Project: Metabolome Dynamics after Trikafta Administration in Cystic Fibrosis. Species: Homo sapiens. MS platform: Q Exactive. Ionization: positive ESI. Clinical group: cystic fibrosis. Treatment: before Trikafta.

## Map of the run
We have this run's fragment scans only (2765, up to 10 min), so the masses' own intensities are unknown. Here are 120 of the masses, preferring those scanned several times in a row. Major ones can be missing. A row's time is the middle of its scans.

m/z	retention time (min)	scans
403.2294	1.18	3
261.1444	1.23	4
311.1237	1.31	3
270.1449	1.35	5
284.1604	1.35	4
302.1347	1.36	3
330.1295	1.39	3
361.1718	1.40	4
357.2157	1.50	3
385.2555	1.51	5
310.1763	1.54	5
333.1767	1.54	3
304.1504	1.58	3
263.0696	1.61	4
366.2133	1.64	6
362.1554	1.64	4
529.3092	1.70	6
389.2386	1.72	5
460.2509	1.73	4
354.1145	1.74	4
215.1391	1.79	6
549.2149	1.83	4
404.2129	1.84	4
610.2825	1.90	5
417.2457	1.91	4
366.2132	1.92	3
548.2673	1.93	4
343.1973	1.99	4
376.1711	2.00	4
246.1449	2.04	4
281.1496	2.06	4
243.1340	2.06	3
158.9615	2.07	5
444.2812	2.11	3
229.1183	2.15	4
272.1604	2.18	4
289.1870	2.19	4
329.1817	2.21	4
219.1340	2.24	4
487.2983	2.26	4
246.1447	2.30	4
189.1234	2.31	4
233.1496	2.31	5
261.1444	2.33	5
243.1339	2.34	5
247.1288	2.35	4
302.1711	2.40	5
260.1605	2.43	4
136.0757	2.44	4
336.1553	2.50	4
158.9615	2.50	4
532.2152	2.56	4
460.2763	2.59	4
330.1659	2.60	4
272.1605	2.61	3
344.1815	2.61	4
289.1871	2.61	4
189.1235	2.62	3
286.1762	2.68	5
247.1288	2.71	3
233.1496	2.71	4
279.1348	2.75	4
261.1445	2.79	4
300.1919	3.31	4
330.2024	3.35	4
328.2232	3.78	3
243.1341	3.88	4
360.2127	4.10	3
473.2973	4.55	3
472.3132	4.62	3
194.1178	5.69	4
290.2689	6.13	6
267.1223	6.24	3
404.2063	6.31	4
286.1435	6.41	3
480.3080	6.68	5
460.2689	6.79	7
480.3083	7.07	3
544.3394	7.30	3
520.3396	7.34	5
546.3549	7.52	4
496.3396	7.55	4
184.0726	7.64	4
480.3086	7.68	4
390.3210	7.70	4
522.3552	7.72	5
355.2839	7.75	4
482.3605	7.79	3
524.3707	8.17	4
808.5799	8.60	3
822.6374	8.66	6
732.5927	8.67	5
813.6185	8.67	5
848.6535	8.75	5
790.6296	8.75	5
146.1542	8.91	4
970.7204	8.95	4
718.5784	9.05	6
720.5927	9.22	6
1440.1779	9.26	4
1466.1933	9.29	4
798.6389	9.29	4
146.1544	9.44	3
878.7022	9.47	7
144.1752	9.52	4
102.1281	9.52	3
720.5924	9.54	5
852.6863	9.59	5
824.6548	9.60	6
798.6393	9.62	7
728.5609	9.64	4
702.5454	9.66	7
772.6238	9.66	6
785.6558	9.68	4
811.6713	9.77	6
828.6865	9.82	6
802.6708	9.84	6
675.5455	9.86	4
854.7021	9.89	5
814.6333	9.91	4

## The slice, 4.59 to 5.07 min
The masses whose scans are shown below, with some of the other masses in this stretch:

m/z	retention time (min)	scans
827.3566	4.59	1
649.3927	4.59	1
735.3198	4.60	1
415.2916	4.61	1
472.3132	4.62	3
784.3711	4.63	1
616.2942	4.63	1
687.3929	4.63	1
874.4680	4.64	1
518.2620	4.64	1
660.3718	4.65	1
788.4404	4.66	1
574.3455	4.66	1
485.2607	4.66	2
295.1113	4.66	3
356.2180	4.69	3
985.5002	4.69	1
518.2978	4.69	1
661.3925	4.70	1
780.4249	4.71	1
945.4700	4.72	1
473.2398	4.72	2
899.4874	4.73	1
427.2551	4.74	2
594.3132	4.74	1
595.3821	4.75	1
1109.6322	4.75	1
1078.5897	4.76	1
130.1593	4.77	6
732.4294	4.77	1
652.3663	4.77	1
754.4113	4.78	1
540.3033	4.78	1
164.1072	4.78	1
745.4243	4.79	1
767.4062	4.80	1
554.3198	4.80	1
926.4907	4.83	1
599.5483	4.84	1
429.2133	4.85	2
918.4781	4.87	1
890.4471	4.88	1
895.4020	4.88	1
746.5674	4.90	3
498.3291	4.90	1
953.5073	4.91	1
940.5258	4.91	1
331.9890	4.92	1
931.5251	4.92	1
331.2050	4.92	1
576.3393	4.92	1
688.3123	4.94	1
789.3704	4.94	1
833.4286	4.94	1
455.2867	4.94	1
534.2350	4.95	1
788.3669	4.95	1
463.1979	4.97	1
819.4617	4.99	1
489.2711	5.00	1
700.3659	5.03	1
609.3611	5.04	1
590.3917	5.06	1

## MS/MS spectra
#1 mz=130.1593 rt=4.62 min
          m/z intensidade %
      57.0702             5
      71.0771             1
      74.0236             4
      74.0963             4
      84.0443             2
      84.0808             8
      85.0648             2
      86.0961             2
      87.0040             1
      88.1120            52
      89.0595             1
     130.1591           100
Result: Best ion formula, uncertain: C8H20N+.
Peak assignments:
  57.0702 = C4H9+
  74.0963 = C4H12N+
  88.1120 = C5H14N+
  130.1591 = C8H20N+ precursor

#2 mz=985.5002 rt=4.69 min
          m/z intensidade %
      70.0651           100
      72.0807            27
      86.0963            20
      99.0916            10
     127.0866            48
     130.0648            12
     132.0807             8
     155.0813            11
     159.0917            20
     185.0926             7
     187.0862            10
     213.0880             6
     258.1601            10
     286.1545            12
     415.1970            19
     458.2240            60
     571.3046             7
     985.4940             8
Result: Low-mass fragments fit 159.0917 C10H11N2+, 155.0813 C7H11N2O2+, 132.0807 C9H10N+, 130.0648 C9H8N+, 127.0866 C6H11N2O+, 99.0916 C5H11N2+, 86.0963 C5H12N+, 72.0807 C4H10N+, 70.0651 C4H8N+. Formula: undetermined. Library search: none.

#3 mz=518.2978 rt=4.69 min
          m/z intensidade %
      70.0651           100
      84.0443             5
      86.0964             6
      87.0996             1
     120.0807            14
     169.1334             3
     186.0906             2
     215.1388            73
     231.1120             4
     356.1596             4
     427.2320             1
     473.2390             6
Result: Best ion formula, uncertain: C26H40N5O6+.
Peak assignments:
  70.0651 = C4H8N+
  84.0443 = C4H6NO+
  86.0964 = C5H12N+
  120.0807 = C8H10N+
  215.1388 = C10H19N2O3+
  356.1596 = C19H22N3O4+
  473.2390 = C24H33N4O6+

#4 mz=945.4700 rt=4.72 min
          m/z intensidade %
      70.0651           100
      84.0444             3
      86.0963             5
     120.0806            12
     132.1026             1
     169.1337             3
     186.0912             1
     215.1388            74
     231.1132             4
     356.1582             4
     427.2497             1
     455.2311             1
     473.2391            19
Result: Likely formula C24H32N4O6 ([2M+H]+, ion C48H65N8O12+). Another ion of the same compound would help confirm this.
Peak assignments:
  70.0651 = C4H8N+
  86.0963 = C5H12N+
  120.0806 = C8H10N+
  215.1388 = C10H19N2O3+

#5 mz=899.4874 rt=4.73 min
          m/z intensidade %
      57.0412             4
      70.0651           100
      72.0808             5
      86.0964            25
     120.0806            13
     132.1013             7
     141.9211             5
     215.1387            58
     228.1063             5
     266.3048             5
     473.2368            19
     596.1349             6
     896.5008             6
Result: Best ion formula, uncertain: C40H68N9O14+. The selected precursor is its M+1 isotope peak.

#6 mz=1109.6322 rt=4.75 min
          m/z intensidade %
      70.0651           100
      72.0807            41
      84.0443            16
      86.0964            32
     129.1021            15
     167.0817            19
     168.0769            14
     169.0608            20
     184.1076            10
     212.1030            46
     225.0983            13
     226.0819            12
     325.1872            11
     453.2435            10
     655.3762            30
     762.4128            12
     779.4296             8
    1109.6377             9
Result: Low-mass fragments fit 169.0608 C7H9N2O3+, 167.0817 C8H11N2O2+, 129.1021 C6H13N2O+, 86.0964 C5H12N+, 84.0443 C4H6NO+, 72.0807 C4H10N+, 70.0651 C4H8N+. Formula: undetermined. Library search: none.

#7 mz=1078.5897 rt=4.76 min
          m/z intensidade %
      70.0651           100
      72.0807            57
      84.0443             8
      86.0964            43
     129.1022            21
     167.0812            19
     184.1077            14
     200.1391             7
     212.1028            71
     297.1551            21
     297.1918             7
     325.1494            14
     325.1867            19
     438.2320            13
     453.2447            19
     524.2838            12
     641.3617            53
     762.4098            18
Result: Likely formula C48H79N13O15 ([M+H]+, ion C48H80N13O15+).
Peak assignments:
  70.0651 = C4H8N+
  72.0807 = C4H10N+
  84.0443 = C4H6NO+
  86.0964 = C5H12N+
  129.1022 = C6H13N2O+
  167.0812 = C8H11N2O2+
  184.1077 = C8H14N3O2+
  200.1391 = C9H18N3O2+
  212.1028 = C9H14N3O3+

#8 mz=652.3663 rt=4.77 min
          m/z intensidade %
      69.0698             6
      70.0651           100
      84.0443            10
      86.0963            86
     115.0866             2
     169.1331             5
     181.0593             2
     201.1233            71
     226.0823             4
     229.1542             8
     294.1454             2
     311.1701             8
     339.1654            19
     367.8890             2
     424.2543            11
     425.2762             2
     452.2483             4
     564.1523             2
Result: Low-mass fragments fit 86.0963 C5H12N+, 84.0443 C4H6NO+, 70.0651 C4H8N+, 69.0698 C5H9+. Formula: undetermined. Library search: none.

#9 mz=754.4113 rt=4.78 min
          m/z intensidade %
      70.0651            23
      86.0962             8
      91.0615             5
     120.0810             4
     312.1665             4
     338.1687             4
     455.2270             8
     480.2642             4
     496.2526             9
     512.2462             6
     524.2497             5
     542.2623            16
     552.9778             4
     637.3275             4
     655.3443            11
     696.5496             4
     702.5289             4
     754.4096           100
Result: Likely formula C36H57N7O9 ([M+Na]+, ion C36H57N7NaO9+). Another ion of the same compound would help confirm this.
Peak assignments:
  70.0651 = C4H8N+
  86.0962 = C5H12N+
  120.0810 = C8H10N+
  312.1665 = C13H22N5O4+
  754.4096 = C36H57N7NaO9+ precursor

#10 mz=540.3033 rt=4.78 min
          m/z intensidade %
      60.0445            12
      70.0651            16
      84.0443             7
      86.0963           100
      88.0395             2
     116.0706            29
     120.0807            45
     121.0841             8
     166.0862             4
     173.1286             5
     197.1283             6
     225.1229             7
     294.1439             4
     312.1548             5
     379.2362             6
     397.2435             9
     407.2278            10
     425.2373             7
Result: Likely formula C25H41N5O8 ([M+H]+, ion C25H42N5O8+). Likely class: Polypeptides.
Peak assignments:
  60.0445 = C2H6NO+
  70.0651 = C4H8N+
  84.0443 = C4H6NO+
  86.0963 = C5H12N+
  116.0706 = C5H10NO2+
  120.0807 = C8H10N+
  166.0862 = C9H12NO2+
  173.1286 = C8H17N2O2+
  197.1283 = C10H17N2O2+
  225.1229 = C11H17N2O3+
  312.1548 = C14H22N3O5+
  397.2435 = C19H33N4O5+
  407.2278 = C20H31N4O5+

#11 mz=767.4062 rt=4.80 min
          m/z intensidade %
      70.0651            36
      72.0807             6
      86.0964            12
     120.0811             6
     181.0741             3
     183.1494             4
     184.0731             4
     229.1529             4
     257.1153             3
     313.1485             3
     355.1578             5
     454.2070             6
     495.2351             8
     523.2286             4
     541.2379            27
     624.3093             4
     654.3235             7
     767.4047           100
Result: Likely formula C36H56N8O9 ([M+Na]+, ion C36H56N8NaO9+). Likely class: Polypeptides. Another ion of the same compound would help confirm this.
Peak assignments:
  70.0651 = C4H8N+
  72.0807 = C4H10N+
  86.0964 = C5H12N+
  120.0811 = C8H10N+
  181.0741 = C10H10N2Na+
  183.1494 = C10H19N2O+
  624.3093 = C29H43N7NaO7+
  767.4047 = C36H56N8NaO9+ precursor

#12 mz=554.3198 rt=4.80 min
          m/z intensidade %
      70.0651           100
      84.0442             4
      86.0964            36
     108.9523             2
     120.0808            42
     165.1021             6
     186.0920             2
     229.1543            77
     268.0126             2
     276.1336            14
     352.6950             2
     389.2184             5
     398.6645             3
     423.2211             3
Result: Low-mass fragments fit 165.1021 C9H13N2O+, 120.0808 C8H10N+, 86.0964 C5H12N+, 70.0651 C4H8N+. Ranked ion formulas (unconfirmed): C29H45N3NaO6+, score 0.09. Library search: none.

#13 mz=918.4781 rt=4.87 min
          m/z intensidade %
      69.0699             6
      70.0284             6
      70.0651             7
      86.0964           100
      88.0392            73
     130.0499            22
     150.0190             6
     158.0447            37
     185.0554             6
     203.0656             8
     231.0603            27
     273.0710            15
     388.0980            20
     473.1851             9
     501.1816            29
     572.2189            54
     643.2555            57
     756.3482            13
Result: Best ion formula, uncertain: C39H68N9O16+.
Peak assignments:
  69.0699 = C5H9+
  70.0284 = C3H4NO+
  70.0651 = C4H8N+
  86.0964 = C5H12N+
  88.0392 = C3H6NO2+
  130.0499 = C5H8NO3+
  150.0190 = C7H4NO3+
  158.0447 = C6H8NO4+
  185.0554 = C7H9N2O4+
  203.0656 = C7H11N2O5+
  231.0603 = C8H11N2O6+
  273.0710 = C10H13N2O7+
  643.2555 = C26H39N6O13+
  756.3482 = C28H52N8O16+•

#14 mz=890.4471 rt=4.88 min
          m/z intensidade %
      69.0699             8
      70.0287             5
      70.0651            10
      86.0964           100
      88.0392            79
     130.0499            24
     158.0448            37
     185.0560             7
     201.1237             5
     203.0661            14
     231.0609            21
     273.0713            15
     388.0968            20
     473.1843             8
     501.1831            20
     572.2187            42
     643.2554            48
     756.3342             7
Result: Best ion formula, uncertain: C37H64N9O16+.
Peak assignments:
  69.0699 = C5H9+
  70.0287 = C3H4NO+
  70.0651 = C4H8N+
  86.0964 = C5H12N+
  88.0392 = C3H6NO2+
  130.0499 = C5H8NO3+
  158.0448 = C6H8NO4+
  201.1237 = C9H17N2O3+
  203.0661 = C7H11N2O5+
  231.0609 = C8H11N2O6+
  273.0713 = C10H13N2O7+
  643.2554 = C26H39N6O13+
  756.3342 = C27H50N9O16+

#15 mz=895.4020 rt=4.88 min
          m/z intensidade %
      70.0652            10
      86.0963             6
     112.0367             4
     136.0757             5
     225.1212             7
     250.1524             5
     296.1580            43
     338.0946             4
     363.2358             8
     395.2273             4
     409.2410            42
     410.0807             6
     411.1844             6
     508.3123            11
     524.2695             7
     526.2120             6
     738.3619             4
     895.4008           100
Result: Low-mass fragments fit 136.0757 C8H10NO+, 86.0963 C5H12N+, 70.0652 C4H8N+. Formula: undetermined. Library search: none.

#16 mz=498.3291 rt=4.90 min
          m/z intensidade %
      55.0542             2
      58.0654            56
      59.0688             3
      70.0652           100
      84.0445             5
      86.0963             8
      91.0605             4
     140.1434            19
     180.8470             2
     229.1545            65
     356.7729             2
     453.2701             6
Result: Likely formula C24H43N5O6 ([M+H]+, ion C24H44N5O6+). Likely class: Polypeptides. A better scan would help confirm this.
Peak assignments:
  58.0654 = C3H8N+
  70.0652 = C4H8N+
  84.0445 = C4H6NO+
  86.0963 = C5H12N+
  140.1434 = C9H18N+
  229.1545 = C11H21N2O3+
  453.2701 = C22H37N4O6+

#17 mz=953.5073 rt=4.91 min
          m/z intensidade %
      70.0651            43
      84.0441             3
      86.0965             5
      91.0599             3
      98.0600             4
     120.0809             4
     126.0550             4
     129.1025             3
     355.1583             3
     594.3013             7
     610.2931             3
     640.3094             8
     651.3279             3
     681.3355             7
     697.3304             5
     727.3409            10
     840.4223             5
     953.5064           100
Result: Likely formula C44H70N10O12 ([M+Na]+, ion C44H70N10NaO12+). Another ion of the same compound would help confirm this.
Peak assignments:
  70.0651 = C4H8N+
  84.0441 = C4H6NO+
  86.0965 = C5H12N+
  98.0600 = C5H8NO+
  120.0809 = C8H10N+
  126.0550 = C6H8NO2+
  129.1025 = C6H13N2O+
  953.5064 = C44H70N10NaO12+ precursor

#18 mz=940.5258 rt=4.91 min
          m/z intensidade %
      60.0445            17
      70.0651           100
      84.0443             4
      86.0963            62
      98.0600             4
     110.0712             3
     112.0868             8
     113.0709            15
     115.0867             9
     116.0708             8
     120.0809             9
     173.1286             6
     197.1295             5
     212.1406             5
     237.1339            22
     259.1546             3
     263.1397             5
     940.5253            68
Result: Low-mass fragments fit 173.1286 C8H17N2O2+, 120.0809 C8H10N+, 116.0708 C5H10NO2+, 115.0867 C5H11N2O+, 113.0709 C5H9N2O+, 112.0868 C5H10N3+, 86.0963 C5H12N+, 70.0651 C4H8N+, 60.0445 C2H6NO+. Formula: undetermined. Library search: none.

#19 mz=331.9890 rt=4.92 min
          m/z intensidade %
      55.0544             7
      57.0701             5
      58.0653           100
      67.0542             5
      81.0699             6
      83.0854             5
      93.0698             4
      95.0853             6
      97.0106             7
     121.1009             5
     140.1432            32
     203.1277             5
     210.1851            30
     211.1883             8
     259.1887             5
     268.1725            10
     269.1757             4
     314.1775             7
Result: Low-mass fragments fit 95.0853 C7H11+, 81.0699 C6H9+, 58.0653 C3H8N+, 55.0544 C4H7+. Formula: undetermined. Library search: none.

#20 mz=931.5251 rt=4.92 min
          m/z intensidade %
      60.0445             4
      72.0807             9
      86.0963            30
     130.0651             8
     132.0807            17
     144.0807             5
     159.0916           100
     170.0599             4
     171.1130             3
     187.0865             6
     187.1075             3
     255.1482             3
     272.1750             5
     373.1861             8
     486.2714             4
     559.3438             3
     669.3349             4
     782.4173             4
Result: Elutes with scan 17, and the two masses fit one molecule, C44H70N10O12, as [M+Na]+ there and [M+H]+ here. So this ion is probably C44H71N10O12+.
Peak assignments:
  60.0445 = C2H6NO+
  72.0807 = C4H10N+
  86.0963 = C5H12N+
  130.0651 = C9H8N+
  132.0807 = C9H10N+
  144.0807 = C10H10N+
  159.0916 = C10H11N2+
  187.0865 = C11H11N2O+
  272.1750 = C16H22N3O+
  782.4173 = C38H56N9O9+
Candidates for C44H70N10O12 [M+H]+, with the chance of each:
  CC(C)CC(NC(=O)C(CC(C)C)NC(=O)C(CO)NC(=O)CNC(=O)CNC(=O)C(CC(C)C)NC(=O)C(Cc1c[nH]c2ccccc12)NC(=O)C(NC(=O)C(N)CO)C(C)C)C(=O)O 17%
  other 83%

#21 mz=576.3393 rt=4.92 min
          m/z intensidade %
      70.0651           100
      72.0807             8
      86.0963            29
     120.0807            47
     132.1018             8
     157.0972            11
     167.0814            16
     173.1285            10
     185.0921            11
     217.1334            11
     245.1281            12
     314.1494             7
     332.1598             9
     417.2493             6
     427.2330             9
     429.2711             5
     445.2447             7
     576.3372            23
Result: [M+H]+ of C29H45N5O7; a weak lead is CCC(C)C(NC(=O)C(CO)NC(=O)C1CCCN1C(=O)C(CC(C)C)NC(=O)C(N)Cc1ccccc1)C(=O)O or something close to it. Likely class: Polypeptides.
Peak assignments:
  70.0651 = C4H8N+
  72.0807 = C4H10N+
  86.0963 = C5H12N+
  120.0807 = C8H10N+
  132.1018 = C6H14NO2+
  157.0972 = C7H13N2O2+
  167.0814 = C8H11N2O2+
  173.1285 = C8H17N2O2+
  185.0921 = C8H13N2O3+
  217.1334 = C13H17N2O+
  245.1281 = C14H17N2O2+
  314.1494 = C17H20N3O3+
  332.1598 = C17H22N3O4+
  417.2493 = C22H33N4O4+
  427.2330 = C23H31N4O4+
  429.2711 = C20H37N4O6+
  445.2447 = C23H33N4O5+
  576.3372 = C29H46N5O7+ precursor

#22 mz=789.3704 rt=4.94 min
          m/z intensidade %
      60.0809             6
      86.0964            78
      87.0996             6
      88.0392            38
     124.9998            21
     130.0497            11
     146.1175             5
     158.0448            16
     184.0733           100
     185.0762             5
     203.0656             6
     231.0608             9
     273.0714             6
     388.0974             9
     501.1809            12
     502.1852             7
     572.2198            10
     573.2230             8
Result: Low-mass fragments fit 158.0448 C6H8NO4+, 130.0497 C5H8NO3+, 88.0392 C3H6NO2+, 86.0964 C5H12N+, 60.0809 C3H10N+. Formula: undetermined. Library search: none.

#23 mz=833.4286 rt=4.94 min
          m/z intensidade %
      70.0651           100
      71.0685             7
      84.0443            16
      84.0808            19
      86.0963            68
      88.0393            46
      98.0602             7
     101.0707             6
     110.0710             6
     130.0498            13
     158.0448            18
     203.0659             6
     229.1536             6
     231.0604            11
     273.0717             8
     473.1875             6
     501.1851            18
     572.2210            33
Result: Low-mass fragments fit 158.0448 C6H8NO4+, 130.0498 C5H8NO3+, 110.0710 C5H8N3+, 101.0707 C4H9N2O+, 98.0602 C5H8NO+, 88.0393 C3H6NO2+, 86.0963 C5H12N+, 84.0808 C5H10N+, 84.0443 C4H6NO+, 70.0651 C4H8N+. Formula: undetermined. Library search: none.

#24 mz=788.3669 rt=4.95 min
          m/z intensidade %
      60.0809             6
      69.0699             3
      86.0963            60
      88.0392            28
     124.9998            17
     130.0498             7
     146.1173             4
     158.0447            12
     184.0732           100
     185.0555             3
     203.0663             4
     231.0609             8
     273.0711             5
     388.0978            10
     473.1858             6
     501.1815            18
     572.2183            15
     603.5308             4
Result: Low-mass fragments fit 158.0447 C6H8NO4+, 130.0498 C5H8NO3+, 88.0392 C3H6NO2+, 86.0963 C5H12N+, 60.0809 C3H10N+. Formula: undetermined. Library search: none.

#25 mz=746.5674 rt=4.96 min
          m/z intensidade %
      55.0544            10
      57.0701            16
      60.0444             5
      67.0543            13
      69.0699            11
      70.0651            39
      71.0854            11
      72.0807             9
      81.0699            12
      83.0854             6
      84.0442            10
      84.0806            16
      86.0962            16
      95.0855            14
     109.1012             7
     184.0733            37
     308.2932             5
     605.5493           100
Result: Best ion formula, uncertain: C41H81NO8P+. Likely class: Glycerophospholipids.
Peak assignments:
  55.0544 = C4H7+
  57.0701 = C4H9+
  60.0444 = C2H6NO+
  67.0543 = C5H7+
  69.0699 = C5H9+
  70.0651 = C4H8N+
  71.0854 = C5H11+
  72.0807 = C4H10N+
  81.0699 = C6H9+
  83.0854 = C6H11+
  84.0442 = C4H6NO+
  84.0806 = C5H10N+
  86.0962 = C5H12N+
  95.0855 = C7H11+
  109.1012 = C8H13+
  184.0733 = C5H15NO4P+
  605.5493 = C39H73O4+

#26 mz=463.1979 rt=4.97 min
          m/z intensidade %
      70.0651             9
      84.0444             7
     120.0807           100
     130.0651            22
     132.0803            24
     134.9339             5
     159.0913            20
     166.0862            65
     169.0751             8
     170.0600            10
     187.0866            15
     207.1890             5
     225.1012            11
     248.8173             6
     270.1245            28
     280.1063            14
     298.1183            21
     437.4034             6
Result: [M+H]+ of C25H26N4O5; a weak lead is O=C1CCC(C(=O)NC(Cc2c[nH]c3ccccc23)C(=O)NC(Cc2ccccc2)C(=O)O)N1 or something close to it.
Peak assignments:
  70.0651 = C4H8N+
  84.0444 = C4H6NO+
  120.0807 = C8H10N+
  130.0651 = C9H8N+
  132.0803 = C9H10N+
  159.0913 = C10H11N2+
  166.0862 = C9H12NO2+
  169.0751 = C11H9N2+
  170.0600 = C11H8NO+
  187.0866 = C11H11N2O+
  225.1012 = C14H13N2O+
  270.1245 = C15H16N3O2+
  280.1063 = C13H16N2O5+•
  298.1183 = C16H16N3O3+

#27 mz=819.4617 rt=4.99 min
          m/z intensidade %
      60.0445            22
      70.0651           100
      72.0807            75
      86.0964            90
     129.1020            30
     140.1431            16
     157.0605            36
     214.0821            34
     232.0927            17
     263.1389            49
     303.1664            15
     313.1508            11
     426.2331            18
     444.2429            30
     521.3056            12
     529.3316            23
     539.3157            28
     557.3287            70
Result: Best ion formula, uncertain: C39H63N8O11+.
Peak assignments:
  60.0445 = C2H6NO+
  70.0651 = C4H8N+
  72.0807 = C4H10N+
  86.0964 = C5H12N+
  129.1020 = C6H13N2O+
  140.1431 = C9H18N+
  157.0605 = C6H9N2O3+
  214.0821 = C8H12N3O4+
  232.0927 = C8H14N3O5+
  263.1389 = C14H19N2O3+
  557.3287 = C25H45N6O8+

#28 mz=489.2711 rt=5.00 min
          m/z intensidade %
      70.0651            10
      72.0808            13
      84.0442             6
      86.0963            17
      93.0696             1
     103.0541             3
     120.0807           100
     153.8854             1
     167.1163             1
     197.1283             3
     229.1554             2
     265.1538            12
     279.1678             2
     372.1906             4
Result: Likely formula C25H36N4O6 ([M+H]+, ion C25H37N4O6+). Likely class: Polypeptides.
Peak assignments:
  70.0651 = C4H8N+
  72.0808 = C4H10N+
  84.0442 = C4H6NO+
  86.0963 = C5H12N+
  120.0807 = C8H10N+
  265.1538 = C14H21N2O3+
  372.1906 = C20H26N3O4+
Candidates for C25H36N4O6 [M+H]+, with the chance of each:
  CCC(C)C(NC(=O)C1CCC(=O)N1)C(=O)NC(Cc1ccccc1)C(=O)NC(C(=O)O)C(C)C (in silico) 10%
  CC(C)CC(NC(=O)C1CCC(=O)N1)C(=O)NC(Cc1ccccc1)C(=O)NC(C(=O)O)C(C)C (in silico) 6%
  other 84%

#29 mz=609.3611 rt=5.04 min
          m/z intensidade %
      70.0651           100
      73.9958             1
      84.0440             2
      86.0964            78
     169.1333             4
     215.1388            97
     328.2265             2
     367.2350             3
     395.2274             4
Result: Likely formula C29H48N6O8 ([M+H]+, ion C29H49N6O8+).
Peak assignments:
  70.0651 = C4H8N+
  86.0964 = C5H12N+
  169.1333 = C9H17N2O+
  215.1388 = C10H19N2O3+

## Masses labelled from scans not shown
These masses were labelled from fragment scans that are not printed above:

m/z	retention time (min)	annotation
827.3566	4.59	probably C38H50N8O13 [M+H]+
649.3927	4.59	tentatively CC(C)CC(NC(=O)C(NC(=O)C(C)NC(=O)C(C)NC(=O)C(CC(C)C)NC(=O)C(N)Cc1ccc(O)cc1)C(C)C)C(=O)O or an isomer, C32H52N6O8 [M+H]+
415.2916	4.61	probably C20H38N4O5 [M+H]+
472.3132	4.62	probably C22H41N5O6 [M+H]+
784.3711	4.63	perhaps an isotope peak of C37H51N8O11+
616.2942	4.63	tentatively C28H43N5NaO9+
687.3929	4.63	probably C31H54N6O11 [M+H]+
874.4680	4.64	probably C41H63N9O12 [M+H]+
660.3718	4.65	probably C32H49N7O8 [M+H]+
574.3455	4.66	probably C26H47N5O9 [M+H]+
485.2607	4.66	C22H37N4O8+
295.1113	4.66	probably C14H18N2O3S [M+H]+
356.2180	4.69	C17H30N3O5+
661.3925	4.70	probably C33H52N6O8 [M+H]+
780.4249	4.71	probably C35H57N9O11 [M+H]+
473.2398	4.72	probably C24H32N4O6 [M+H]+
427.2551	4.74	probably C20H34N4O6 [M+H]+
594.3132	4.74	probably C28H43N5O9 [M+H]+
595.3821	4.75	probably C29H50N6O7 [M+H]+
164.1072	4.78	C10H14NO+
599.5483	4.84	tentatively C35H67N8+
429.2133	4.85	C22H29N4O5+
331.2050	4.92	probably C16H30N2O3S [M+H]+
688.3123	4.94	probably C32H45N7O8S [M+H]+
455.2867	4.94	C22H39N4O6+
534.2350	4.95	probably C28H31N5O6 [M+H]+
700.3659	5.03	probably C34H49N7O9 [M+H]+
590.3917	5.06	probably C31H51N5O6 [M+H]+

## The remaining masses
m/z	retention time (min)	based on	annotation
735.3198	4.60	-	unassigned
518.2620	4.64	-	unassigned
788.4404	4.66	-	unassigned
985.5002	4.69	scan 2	unassigned
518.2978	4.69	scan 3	tentatively C26H40N5O6+
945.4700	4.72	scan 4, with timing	probably [2M+H]+ of the molecule that gives 473.2398 (C24H32N4O6)
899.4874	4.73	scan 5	perhaps an isotope peak of C40H68N9O14+
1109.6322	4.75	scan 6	unassigned
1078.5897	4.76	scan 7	probably C48H79N13O15 [M+H]+
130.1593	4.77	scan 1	tentatively C8H20N+
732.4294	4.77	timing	probably [M+H]+ of the molecule that gives 754.4113 (C36H57N7O9)
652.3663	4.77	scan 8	unassigned
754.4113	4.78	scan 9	probably C36H57N7O9 [M+Na]+
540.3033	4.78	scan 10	probably C25H41N5O8 [M+H]+
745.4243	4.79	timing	probably [M+H]+ of the molecule that gives 767.4062 (C36H56N8O9)
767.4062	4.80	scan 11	probably C36H56N8O9 [M+Na]+
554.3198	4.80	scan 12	unassigned
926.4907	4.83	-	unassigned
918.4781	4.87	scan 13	tentatively C39H68N9O16+
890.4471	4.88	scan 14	tentatively C37H64N9O16+
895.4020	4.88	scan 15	unassigned
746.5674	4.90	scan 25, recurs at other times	tentatively C41H81NO8P+ (perhaps background, or a peak's tail)
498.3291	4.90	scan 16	probably C24H43N5O6 [M+H]+
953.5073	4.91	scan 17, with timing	probably [M+Na]+ of the molecule that gives 931.5251 (C44H70N10O12)
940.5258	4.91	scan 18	unassigned
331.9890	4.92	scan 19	unassigned
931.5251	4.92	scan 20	probably C44H70N10O12 [M+H]+
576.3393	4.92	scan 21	tentatively CCC(C)C(NC(=O)C(CO)NC(=O)C1CCCN1C(=O)C(CC(C)C)NC(=O)C(N)Cc1ccccc1)C(=O)O or an isomer, C29H45N5O7 [M+H]+
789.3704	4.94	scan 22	unassigned
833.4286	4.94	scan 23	unassigned
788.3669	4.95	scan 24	unassigned
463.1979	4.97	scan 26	tentatively O=C1CCC(C(=O)NC(Cc2c[nH]c3ccccc23)C(=O)NC(Cc2ccccc2)C(=O)O)N1 or an isomer, C25H26N4O5 [M+H]+
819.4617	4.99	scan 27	tentatively C39H63N8O11+
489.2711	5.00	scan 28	probably C25H36N4O6 [M+H]+
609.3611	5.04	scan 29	probably C29H48N6O8 [M+H]+

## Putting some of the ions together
- At 4.72 min, 2 masses probably come from one molecule, C24H32N4O6: 473.2398 [M+H]+ and 945.4700 [2M+H]+.
- At 4.78 min, 2 masses probably come from one molecule, C36H57N7O9: 754.4113 [M+Na]+ and 732.4294 [M+H]+.
- At 4.80 min, 2 masses probably come from one molecule, C36H56N8O9: 767.4062 [M+Na]+ and 745.4243 [M+H]+.
- At 4.92 min, 2 masses probably come from one molecule, C44H70N10O12: 931.5251 [M+H]+ and 953.5073 [M+Na]+.